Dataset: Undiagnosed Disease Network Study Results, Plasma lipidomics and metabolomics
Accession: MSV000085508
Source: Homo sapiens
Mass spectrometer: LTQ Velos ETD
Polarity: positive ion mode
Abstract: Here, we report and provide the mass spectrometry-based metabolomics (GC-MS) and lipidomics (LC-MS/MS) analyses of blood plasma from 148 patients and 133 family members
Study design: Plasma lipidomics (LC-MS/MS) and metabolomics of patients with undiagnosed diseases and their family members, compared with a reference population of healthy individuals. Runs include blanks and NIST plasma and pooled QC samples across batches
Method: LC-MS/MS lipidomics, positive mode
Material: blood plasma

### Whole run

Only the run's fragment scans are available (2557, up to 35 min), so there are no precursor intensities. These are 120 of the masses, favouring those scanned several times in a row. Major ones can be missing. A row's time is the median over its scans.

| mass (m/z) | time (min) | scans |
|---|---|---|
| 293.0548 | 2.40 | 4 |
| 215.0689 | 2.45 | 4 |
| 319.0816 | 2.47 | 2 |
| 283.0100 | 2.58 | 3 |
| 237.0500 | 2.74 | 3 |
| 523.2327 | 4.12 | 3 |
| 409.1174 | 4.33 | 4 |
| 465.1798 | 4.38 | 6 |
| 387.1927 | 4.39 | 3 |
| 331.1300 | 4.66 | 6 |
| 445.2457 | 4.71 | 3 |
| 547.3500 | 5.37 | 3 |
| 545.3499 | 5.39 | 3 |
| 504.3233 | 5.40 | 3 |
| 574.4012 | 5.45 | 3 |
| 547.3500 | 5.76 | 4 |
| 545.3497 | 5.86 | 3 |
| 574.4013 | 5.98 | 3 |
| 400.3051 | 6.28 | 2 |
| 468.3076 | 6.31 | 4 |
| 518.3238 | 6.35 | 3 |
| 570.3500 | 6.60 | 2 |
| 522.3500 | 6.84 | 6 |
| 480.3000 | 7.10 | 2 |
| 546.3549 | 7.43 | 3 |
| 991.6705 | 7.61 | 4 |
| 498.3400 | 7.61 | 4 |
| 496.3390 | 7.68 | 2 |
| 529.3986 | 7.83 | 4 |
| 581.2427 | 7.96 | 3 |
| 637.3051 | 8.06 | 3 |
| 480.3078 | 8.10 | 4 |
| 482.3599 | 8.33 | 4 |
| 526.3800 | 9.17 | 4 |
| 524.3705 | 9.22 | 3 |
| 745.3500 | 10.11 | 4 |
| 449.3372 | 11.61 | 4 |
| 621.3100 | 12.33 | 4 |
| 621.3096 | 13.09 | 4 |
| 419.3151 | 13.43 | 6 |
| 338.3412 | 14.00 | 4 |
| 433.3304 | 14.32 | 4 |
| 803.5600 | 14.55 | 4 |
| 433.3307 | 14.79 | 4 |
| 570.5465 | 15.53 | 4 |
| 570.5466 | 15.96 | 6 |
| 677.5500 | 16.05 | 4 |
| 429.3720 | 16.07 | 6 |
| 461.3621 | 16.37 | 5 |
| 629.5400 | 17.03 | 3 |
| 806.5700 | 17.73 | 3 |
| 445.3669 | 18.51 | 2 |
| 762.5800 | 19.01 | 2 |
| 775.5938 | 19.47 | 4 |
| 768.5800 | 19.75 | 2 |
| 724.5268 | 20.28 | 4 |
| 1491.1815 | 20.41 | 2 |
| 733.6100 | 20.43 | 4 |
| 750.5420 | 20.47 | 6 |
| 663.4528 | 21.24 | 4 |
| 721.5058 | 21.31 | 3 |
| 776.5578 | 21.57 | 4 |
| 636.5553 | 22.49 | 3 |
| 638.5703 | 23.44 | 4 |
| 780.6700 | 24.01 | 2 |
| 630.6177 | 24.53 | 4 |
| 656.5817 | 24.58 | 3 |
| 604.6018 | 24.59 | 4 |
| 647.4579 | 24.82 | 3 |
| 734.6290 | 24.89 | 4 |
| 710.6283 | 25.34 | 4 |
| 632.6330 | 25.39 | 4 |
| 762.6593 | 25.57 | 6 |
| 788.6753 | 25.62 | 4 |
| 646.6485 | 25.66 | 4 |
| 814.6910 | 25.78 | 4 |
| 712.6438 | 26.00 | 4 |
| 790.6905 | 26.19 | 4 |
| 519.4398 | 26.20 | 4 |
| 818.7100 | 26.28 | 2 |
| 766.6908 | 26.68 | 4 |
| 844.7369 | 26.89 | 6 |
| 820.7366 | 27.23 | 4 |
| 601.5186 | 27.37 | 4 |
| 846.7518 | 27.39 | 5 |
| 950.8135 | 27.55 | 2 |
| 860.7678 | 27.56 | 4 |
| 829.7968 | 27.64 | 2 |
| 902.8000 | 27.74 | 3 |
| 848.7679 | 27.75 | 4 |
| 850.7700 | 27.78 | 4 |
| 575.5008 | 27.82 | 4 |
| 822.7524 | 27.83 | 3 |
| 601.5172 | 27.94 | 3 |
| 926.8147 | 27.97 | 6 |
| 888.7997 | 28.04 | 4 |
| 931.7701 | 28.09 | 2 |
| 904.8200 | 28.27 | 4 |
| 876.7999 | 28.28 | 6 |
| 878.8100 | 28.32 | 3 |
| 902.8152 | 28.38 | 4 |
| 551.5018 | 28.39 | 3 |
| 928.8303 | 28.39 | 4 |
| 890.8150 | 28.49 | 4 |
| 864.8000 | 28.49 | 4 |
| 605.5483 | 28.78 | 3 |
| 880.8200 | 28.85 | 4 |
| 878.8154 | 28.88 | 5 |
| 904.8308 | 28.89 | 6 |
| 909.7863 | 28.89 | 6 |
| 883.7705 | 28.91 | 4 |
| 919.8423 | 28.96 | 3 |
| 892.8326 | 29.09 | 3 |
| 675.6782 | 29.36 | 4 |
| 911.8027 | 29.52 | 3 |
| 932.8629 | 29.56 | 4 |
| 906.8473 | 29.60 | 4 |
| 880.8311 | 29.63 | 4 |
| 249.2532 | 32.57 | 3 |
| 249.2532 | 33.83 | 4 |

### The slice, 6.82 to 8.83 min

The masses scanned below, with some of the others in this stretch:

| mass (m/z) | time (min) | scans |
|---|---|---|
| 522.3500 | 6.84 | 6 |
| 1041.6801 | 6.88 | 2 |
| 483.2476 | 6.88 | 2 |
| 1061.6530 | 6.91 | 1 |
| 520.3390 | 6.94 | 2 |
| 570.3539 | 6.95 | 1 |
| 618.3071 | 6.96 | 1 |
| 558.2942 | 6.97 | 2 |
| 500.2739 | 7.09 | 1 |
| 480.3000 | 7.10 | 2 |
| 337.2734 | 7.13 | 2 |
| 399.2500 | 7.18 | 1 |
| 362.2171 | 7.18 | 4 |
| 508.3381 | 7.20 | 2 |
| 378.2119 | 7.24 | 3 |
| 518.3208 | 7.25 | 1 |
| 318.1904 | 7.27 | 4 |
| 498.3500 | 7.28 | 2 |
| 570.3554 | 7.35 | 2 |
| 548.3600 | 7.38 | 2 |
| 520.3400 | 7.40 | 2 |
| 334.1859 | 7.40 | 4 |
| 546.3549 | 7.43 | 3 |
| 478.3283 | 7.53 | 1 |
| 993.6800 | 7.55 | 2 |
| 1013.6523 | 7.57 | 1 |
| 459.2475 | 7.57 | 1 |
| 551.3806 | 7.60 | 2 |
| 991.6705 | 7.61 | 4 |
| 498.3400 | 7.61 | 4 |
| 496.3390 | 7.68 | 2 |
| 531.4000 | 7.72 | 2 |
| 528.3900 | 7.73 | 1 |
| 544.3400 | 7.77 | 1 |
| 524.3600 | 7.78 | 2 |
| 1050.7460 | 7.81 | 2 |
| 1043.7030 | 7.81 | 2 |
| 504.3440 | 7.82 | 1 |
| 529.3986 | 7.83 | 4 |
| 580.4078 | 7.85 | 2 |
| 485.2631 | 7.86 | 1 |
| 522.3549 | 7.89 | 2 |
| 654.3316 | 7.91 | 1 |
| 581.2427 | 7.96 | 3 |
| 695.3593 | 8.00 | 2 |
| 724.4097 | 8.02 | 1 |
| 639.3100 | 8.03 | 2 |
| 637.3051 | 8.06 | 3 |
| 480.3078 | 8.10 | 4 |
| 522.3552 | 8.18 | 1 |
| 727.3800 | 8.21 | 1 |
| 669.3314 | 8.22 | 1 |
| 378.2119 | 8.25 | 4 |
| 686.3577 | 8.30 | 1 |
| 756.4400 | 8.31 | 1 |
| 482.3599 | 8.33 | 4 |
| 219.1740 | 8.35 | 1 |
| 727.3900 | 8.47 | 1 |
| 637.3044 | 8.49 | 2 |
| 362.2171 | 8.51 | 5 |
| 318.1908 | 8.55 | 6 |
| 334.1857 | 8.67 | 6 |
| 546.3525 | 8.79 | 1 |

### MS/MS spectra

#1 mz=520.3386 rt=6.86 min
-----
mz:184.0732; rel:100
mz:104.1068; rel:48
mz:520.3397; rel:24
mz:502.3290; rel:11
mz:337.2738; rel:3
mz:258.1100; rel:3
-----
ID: lysophosphatidylcholine; LPC 18:2; C26H50NO7P; [M+H]+.
Fragment ions: 520.3397 precursor; 502.3290 C26H49NO6P+ (loss of H2O); 184.0732 C5H15NO4P+; 104.1068 C5H14NO+

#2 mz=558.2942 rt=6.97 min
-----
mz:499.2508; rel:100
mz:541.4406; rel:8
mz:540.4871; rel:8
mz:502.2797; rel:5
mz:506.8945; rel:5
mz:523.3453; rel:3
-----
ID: Elutes with scan 1, and the two masses fit one molecule, C26H50NO7P, as [M+H]+ there and [M+K]+ here. That would make the ion C26H50KNO7P+.

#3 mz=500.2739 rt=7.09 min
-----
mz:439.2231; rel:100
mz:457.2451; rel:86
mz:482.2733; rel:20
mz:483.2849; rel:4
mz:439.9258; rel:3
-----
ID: Ion formula C23H44NNaO7P+; adduct and structure open. A better scan would help confirm this.

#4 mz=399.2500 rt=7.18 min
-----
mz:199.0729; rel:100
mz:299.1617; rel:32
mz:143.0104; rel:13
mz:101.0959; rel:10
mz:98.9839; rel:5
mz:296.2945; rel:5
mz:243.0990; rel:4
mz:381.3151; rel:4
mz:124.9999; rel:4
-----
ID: C18H39O7P, seen as [M+H]+. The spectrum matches Tri(butoxyethyl)phosphate, CCCCOCCOP(=O)(OCCOCCCC)OCCOCCCC (MSI level 2).
Fragment ions: 299.1617 C12H28O6P+ (*OP(=O)(OCCOCCCC)OCCOCCCC); 243.0990 C8H20O6P+; 199.0729 C6H16O5P+; 143.0104 C2H8O5P+; 124.9999 C2H6O4P+; 101.0959 C6H13O+ (*CCOCCCC); 98.9839 H4O4P+

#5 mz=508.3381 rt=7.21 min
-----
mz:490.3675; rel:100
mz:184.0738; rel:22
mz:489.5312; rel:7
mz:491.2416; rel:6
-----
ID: Best ion formula, uncertain: C25H51NO7P+. A better scan would help confirm this. Much of the strong signal is not assigned to this ion.

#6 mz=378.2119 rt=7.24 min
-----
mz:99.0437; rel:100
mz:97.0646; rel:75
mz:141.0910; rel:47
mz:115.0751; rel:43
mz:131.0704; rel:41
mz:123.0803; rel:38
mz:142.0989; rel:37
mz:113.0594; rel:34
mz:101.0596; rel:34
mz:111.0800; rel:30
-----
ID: Formula C17H28O8 ([M+NH4]+), rings plus double bonds: 4. No structure assigned.
Fragment ions: 141.0910 C8H13O2+; 131.0704 C6H11O3+; 123.0803 C8H11O+; 115.0751 C6H11O2+; 113.0594 C6H9O2+; 111.0800 C7H11O+; 101.0596 C5H9O2+; 99.0437 C5H7O2+; 97.0646 C6H9O+

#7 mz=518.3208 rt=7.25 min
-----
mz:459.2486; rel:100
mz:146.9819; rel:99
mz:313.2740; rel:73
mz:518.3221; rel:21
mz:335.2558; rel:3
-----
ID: A weak lead: LPC 16:0, C24H50NO7P, [M+Na]+. (p = 0.64).
Fragment ions: 518.3221 precursor; 459.2486 C21H41NaO7P+ (loss of C3H9N); 313.2740 C19H37O3+; 146.9819 C2H5NaO4P+

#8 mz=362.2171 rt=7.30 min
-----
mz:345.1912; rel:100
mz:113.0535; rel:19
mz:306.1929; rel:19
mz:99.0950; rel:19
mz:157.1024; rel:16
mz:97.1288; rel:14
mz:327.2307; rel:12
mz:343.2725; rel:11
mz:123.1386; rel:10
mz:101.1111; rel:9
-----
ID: Ion formula C17H32NO7+; adduct and structure open. A better scan would help confirm this.

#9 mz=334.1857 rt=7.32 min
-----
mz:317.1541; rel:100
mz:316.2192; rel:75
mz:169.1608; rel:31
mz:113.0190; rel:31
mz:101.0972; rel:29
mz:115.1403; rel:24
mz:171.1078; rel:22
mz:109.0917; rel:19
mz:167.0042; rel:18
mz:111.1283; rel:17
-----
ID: Ion formula C15H28NO7+; adduct and structure open. A better scan would help confirm this.

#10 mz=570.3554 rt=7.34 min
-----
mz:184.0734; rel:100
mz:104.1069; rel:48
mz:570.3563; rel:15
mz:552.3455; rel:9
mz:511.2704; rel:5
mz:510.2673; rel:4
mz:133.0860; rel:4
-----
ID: lysophosphatidylcholine; LPC 22:5; C30H52NO7P; [M+H]+.
Fragment ions: 570.3563 precursor; 552.3455 C30H51NO6P+ (loss of H2O); 184.0734 C5H15NO4P+; 104.1069 C5H14NO+

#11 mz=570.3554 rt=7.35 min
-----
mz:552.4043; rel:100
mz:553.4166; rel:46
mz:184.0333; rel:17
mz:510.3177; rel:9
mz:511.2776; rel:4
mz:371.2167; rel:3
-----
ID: Ion formula C30H53NO7P+; adduct and structure open. A better scan would help confirm this. Much of the strong signal is not assigned to this ion.

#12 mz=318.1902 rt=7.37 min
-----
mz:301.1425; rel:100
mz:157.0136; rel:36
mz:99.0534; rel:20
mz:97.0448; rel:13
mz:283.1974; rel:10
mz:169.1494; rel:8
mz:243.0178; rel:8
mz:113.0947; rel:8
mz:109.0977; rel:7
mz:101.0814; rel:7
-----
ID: Ion formula C15H28NO6+; adduct and structure open. A better scan would help confirm this. Much of the strong signal is not assigned to this ion.

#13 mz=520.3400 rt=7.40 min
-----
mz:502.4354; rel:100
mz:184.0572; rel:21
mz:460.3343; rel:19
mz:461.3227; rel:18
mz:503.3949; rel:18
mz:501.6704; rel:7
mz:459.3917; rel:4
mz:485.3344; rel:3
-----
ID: Ion formula C26H51NO7P+; adduct and structure open. A better scan would help confirm this. Much of the strong signal is not assigned to this ion.

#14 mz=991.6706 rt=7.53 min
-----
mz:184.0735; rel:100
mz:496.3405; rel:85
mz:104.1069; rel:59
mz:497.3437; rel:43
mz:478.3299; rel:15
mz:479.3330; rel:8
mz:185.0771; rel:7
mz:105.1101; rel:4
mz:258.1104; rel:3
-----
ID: Ion formula C48H101N2O14P2+; adduct and structure open. (p = 0.98).
Fragment ions: 184.0735 C5H15NO4P+; 104.1069 C5H14NO+

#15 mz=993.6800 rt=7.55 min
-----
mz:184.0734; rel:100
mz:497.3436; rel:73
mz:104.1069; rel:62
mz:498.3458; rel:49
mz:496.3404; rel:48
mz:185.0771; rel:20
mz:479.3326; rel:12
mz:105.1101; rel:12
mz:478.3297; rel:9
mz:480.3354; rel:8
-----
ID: Best ion formula, uncertain: C48H101N2O14P2+. The selected precursor is its M+2 isotope peak. (p = 0.54)

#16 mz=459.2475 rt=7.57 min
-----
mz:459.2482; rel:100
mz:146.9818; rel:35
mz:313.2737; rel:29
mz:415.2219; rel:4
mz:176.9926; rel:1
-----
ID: [M+Na]+ of C21H41O7P; a weak lead is C=COP(=O)(O)OCC(O)COC(=O)CCCCCCCCCCCCCCC or something close to it. (p = 0.51).
Structure candidates for C21H41O7P [M+Na]+, most likely first: C=COP(=O)(O)OCC(O)COC(=O)CCCCCCCCCCCCCCC, p=25%; CCCCCCCCCCCCCCCC(=O)OCC(O)COP1(=O)OCCO1 (in silico), p=10%; not listed, p=65%
Fragment ions: 459.2482 precursor; 415.2219 C19H37NaO6P+ (loss of C2H4O); 313.2737 C19H37O3+; 146.9818 C2H5NaO4P+

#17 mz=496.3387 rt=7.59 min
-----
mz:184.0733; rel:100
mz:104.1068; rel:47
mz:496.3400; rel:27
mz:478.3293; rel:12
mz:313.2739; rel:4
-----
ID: lysophosphatidylcholine; LPC 16:0; C24H50NO7P; [M+H]+.
Fragment ions: 496.3400 precursor; 478.3293 C24H49NO6P+ (loss of H2O); 184.0733 C5H15NO4P+; 104.1068 C5H14NO+

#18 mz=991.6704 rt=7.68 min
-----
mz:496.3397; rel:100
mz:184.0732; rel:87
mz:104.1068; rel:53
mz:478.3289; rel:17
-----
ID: Comes out with scan 17, and the two masses fit one molecule, C24H50NO7P, as [M+H]+ there and [2M+H]+ here. So this ion is probably C48H101N2O14P2+.
Fragment ions: 496.3397 C24H51NO7P+; 478.3289 C24H49NO6P+; 184.0732 C5H15NO4P+; 104.1068 C5H14NO+

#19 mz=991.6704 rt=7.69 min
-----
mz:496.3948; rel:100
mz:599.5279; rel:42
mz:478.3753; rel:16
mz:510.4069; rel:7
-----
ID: Comes out with scan 17, and together they fit one molecule, C24H50NO7P, as [M+H]+ there and [2M+H]+ here. The ion is then C48H101N2O14P2+.
Fragment ions: 599.5279 C35H72N2O3P+; 510.4069 C30H57NO3P+; 496.3948 C36H50N+; 478.3753 C25H52NO7+

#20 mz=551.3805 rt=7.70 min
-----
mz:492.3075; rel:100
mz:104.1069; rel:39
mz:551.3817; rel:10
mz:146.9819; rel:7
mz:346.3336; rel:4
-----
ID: Losses from the precursor: C3H9N to 492.3075. Fragments with one fitting formula: 104.1069 C5H14NO+.

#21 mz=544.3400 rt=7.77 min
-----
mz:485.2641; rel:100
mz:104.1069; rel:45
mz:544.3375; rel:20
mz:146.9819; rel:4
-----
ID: Probably LPC 20:4, C28H50NO7P, as [M+H]+. (p = 0.87).
Fragment ions: 544.3375 precursor; 485.2641 C25H42O7P+ (loss of C3H9N); 104.1069 C5H14NO+

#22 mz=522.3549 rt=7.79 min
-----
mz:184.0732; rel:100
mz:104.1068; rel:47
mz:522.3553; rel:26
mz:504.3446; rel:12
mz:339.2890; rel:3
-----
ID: Fragments are those of a lysophosphatidylcholine. Mass fits LPC 18:1, C26H52NO7P, as [M+H]+.
Fragment ions: 522.3553 precursor; 504.3446 C26H51NO6P+ (loss of H2O); 184.0732 C5H15NO4P+; 104.1068 C5H14NO+

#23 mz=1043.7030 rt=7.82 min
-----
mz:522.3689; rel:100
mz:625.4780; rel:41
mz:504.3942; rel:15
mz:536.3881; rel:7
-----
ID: Appears at about the same time as scan 22, and together they fit one molecule, C26H52NO7P, as [M+H]+ there and [2M+H]+ here. So this ion is probably C52H105N2O14P2+.

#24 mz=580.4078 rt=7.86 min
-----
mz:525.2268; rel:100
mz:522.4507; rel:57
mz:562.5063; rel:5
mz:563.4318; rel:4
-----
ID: Best ion formula, uncertain: C28H59N3O7P+. A better scan would help confirm this. Much of the strong signal is not assigned to this ion.

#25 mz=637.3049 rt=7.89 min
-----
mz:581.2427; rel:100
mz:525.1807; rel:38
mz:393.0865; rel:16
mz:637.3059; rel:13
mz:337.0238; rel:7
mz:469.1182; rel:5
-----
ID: Best ion formula, uncertain: C33H51O8P2+. This ion alone may not settle the call. (p = 0.67).
Fragment ions: 637.3059 precursor; 581.2427 C29H43O8P2+ (loss of C4H8); 525.1807 C25H35O8P2+; 469.1182 C21H27O8P2+; 393.0865 C15H23O8P2+; 337.0238 C11H15O8P2+

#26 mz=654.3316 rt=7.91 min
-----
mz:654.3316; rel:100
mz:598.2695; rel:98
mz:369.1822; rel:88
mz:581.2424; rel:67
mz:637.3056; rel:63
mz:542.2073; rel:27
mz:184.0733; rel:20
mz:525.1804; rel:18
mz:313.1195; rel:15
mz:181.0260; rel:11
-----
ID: Best ion formula, uncertain: C33H54NO8P2+. A better scan would help confirm this. (p = 0.77).
Fragment ions: 654.3316 precursor; 637.3056 C33H51O8P2+ (loss of NH3); 598.2695 C29H46NO8P2+ (loss of C4H8); 581.2424 C29H43O8P2+ (loss of C4H11N); 542.2073 C25H38NO8P2+; 525.1804 C25H35O8P2+; 369.1822 C19H30O5P+; 313.1195 C15H22O5P+; 184.0733 C5H15NO4P+; 181.0260 C5H10O5P+

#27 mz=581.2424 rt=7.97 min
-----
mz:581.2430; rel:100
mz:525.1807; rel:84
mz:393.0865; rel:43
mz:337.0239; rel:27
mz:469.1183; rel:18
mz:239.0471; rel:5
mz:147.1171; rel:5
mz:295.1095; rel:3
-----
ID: Formula candidates: C29H43O8P2+, score 0.15. Losses from the precursor: C4H8 to 525.1807. Fragments with one fitting formula: 147.1171 C11H15+.

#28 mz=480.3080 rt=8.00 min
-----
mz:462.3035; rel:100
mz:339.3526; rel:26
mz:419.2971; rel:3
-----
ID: Best ion formula, uncertain: C23H47NO7P+. A better scan would help confirm this.

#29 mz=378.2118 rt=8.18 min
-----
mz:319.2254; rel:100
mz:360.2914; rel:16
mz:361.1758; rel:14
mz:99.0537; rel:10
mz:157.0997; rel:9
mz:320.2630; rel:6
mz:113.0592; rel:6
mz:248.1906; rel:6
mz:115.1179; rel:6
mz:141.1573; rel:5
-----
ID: Best ion formula, uncertain: C17H32NO8+. A better scan would help confirm this. Much of the strong signal is not assigned to this ion.

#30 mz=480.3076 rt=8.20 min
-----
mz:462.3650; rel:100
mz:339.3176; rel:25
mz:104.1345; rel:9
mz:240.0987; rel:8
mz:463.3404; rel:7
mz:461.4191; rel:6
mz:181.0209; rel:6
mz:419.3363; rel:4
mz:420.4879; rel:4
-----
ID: Ion formula C23H47NO7P+; adduct and structure open. A better scan would help confirm this.

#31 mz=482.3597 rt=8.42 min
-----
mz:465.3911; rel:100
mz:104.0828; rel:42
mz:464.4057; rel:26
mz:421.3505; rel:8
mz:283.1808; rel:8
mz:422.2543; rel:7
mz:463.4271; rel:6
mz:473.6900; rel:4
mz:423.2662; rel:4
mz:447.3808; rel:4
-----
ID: Ion formula C24H53NO6P+; adduct and structure open. A better scan would help confirm this.

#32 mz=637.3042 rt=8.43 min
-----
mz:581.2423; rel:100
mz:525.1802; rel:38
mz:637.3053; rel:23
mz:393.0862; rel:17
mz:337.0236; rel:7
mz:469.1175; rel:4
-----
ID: Tentatively CC(C)(C)c1ccc(OP2(=O)OCC3(CO2)COP(=O)(Oc2ccc(C(C)(C)C)cc2C(C)(C)C)OC3)c(C(C)(C)C)c1 (C33H50O8P2, [M+H]+). A better scan would help confirm this. (p = 0.56).
Structure candidates for C33H50O8P2 [M+H]+, most likely first: CC(C)(C)c1ccc(OP2(=O)OCC3(CO2)COP(=O)(Oc2ccc(C(C)(C)C)cc2C(C)(C)C)OC3)c(C(C)(C)C)c1, p=56%; not listed, p=44%
Fragment ions: 637.3053 precursor; 581.2423 C29H43O8P2+ (loss of C4H8); 525.1802 C25H35O8P2+; 469.1175 C21H27O8P2+; 393.0862 C15H23O8P2+; 337.0236 C11H15O8P2+

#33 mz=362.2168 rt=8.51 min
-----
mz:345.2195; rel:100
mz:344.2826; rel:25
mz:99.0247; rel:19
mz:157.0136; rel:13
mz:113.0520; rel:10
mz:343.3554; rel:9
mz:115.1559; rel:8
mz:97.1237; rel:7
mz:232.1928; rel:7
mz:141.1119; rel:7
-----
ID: Ion formula C17H32NO7+; adduct and structure open. A better scan would help confirm this.

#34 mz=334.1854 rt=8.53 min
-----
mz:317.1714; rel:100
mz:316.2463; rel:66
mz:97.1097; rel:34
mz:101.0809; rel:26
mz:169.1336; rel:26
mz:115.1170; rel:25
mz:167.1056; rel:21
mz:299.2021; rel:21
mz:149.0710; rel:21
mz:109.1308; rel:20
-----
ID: Ion formula C15H28NO7+; adduct and structure open. A better scan would help confirm this.

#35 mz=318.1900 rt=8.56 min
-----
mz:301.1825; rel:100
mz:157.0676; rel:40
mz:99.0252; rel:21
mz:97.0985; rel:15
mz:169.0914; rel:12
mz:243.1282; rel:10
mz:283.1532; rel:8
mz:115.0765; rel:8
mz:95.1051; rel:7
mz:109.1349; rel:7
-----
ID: Ion formula C15H28NO6+; adduct and structure open. A better scan would help confirm this. Much of the strong signal is not assigned to this ion.

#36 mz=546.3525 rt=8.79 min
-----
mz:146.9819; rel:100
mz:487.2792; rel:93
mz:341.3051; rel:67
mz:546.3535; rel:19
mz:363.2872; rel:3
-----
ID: Probably LPC 18:0, C26H54NO7P, as [M+Na]+. (p = 0.74).
Fragment ions: 546.3535 precursor; 487.2792 C23H45NaO7P+ (loss of C3H9N); 341.3051 C21H41O3+; 146.9819 C2H5NaO4P+

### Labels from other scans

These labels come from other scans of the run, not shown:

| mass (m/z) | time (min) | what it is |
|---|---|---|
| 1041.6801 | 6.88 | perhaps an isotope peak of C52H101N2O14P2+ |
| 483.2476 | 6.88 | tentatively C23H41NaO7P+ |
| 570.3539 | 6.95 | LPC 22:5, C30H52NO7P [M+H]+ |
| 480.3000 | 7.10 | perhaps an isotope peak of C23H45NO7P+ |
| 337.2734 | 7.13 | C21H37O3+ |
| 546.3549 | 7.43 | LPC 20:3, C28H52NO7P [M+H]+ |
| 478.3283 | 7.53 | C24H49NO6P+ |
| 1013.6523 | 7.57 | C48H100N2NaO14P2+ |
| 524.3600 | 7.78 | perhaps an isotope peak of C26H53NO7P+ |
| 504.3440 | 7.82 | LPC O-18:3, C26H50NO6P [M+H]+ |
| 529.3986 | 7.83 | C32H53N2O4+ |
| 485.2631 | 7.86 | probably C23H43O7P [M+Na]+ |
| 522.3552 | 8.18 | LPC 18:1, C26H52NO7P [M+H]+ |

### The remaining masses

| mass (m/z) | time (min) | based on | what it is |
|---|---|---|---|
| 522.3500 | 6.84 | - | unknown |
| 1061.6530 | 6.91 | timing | probably [2M+Na]+ of the molecule that gives 520.3390 (LPC 18:2) |
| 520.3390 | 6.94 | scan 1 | LPC 18:2, C26H50NO7P [M+H]+ |
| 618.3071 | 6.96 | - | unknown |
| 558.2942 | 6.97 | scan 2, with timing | probably [M+K]+ of the molecule that gives 520.3390 (LPC 18:2) |
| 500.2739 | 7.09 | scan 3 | probably C23H44NNaO7P+ |
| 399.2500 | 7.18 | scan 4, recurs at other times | putatively Tri(butoxyethyl)phosphate, C18H39O7P [M+H]+, usually a lab contaminant (perhaps background, or a peak's tail) |
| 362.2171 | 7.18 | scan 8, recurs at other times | probably C17H32NO7+ (perhaps background, or a peak's tail) |
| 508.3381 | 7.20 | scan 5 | tentatively C25H51NO7P+ (the spectrum may be mixed) |
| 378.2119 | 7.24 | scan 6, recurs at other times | probably C17H28O8 [M+NH4]+ (perhaps background, or a peak's tail) |
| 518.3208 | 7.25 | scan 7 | tentatively LPC 16:0, C24H50NO7P [M+Na]+ |
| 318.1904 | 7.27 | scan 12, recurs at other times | probably C15H28NO6+ (the spectrum may be mixed) (perhaps background, or a peak's tail) |
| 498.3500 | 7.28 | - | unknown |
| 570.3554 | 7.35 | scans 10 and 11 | LPC 22:5, C30H52NO7P [M+H]+ |
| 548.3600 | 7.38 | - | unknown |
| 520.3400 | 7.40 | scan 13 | probably C26H51NO7P+ (the spectrum may be mixed) |
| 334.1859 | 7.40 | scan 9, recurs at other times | probably C15H28NO7+ (perhaps background, or a peak's tail) |
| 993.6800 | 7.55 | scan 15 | perhaps an isotope peak of C48H101N2O14P2+ |
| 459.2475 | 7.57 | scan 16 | tentatively C=COP(=O)(O)OCC(O)COC(=O)CCCCCCCCCCCCCCC or an isomer, C21H41O7P [M+Na]+ |
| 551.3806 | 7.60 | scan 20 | unknown |
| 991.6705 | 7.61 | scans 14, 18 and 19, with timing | probably [2M+H]+ of the molecule that gives 496.3390 (LPC 16:0) |
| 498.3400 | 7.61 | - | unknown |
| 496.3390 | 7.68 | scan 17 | LPC 16:0, C24H50NO7P [M+H]+ |
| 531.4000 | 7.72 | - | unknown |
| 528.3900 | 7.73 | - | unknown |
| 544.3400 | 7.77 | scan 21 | likely LPC 20:4, C28H50NO7P [M+H]+ |
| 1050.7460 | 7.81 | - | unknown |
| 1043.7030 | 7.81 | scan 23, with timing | probably [2M+H]+ of the molecule that gives 522.3549 (LPC 18:1) |
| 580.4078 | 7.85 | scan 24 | tentatively C28H59N3O7P+ (the spectrum may be mixed) |
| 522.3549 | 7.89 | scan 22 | LPC 18:1, C26H52NO7P [M+H]+ |
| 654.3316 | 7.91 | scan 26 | tentatively C33H54NO8P2+ |
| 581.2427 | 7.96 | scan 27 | unknown |
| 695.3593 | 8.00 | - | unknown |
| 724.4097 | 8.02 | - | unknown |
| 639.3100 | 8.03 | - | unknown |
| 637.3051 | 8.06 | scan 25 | tentatively C33H51O8P2+ |
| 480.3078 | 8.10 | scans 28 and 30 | tentatively C23H47NO7P+ |
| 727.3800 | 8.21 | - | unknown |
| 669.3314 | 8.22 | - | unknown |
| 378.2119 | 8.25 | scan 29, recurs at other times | tentatively C17H32NO8+ (the spectrum may be mixed) (perhaps background, or a peak's tail) |
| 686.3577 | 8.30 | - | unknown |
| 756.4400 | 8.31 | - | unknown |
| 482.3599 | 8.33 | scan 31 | probably C24H53NO6P+ |
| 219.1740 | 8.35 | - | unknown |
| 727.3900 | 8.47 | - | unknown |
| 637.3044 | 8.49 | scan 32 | tentatively CC(C)(C)c1ccc(OP2(=O)OCC3(CO2)COP(=O)(Oc2ccc(C(C)(C)C)cc2C(C)(C)C)OC3)c(C(C)(C)C)c1, C33H50O8P2 [M+H]+, usually a lab contaminant |
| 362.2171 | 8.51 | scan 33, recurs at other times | probably C17H32NO7+ (perhaps background, or a peak's tail) |
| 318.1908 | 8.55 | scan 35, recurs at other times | probably C15H28NO6+ (the spectrum may be mixed) (perhaps background, or a peak's tail) |
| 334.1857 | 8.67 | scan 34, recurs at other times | probably C15H28NO7+ (perhaps background, or a peak's tail) |
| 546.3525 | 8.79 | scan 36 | likely LPC 18:0, C26H54NO7P [M+Na]+ |

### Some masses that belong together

- At 6.94 min, 3 masses probably come from one molecule, LPC 18:2 (C26H50NO7P): 520.3390 [M+H]+, 558.2942 [M+K]+ and 1061.6530 [2M+Na]+.
- At 7.68 min, 2 masses probably come from one molecule, LPC 16:0 (C24H50NO7P): 496.3390 [M+H]+ and 991.6705 [2M+H]+.
- At 7.89 min, 2 masses probably come from one molecule, LPC 18:1 (C26H52NO7P): 522.3549 [M+H]+ and 1043.7030 [2M+H]+.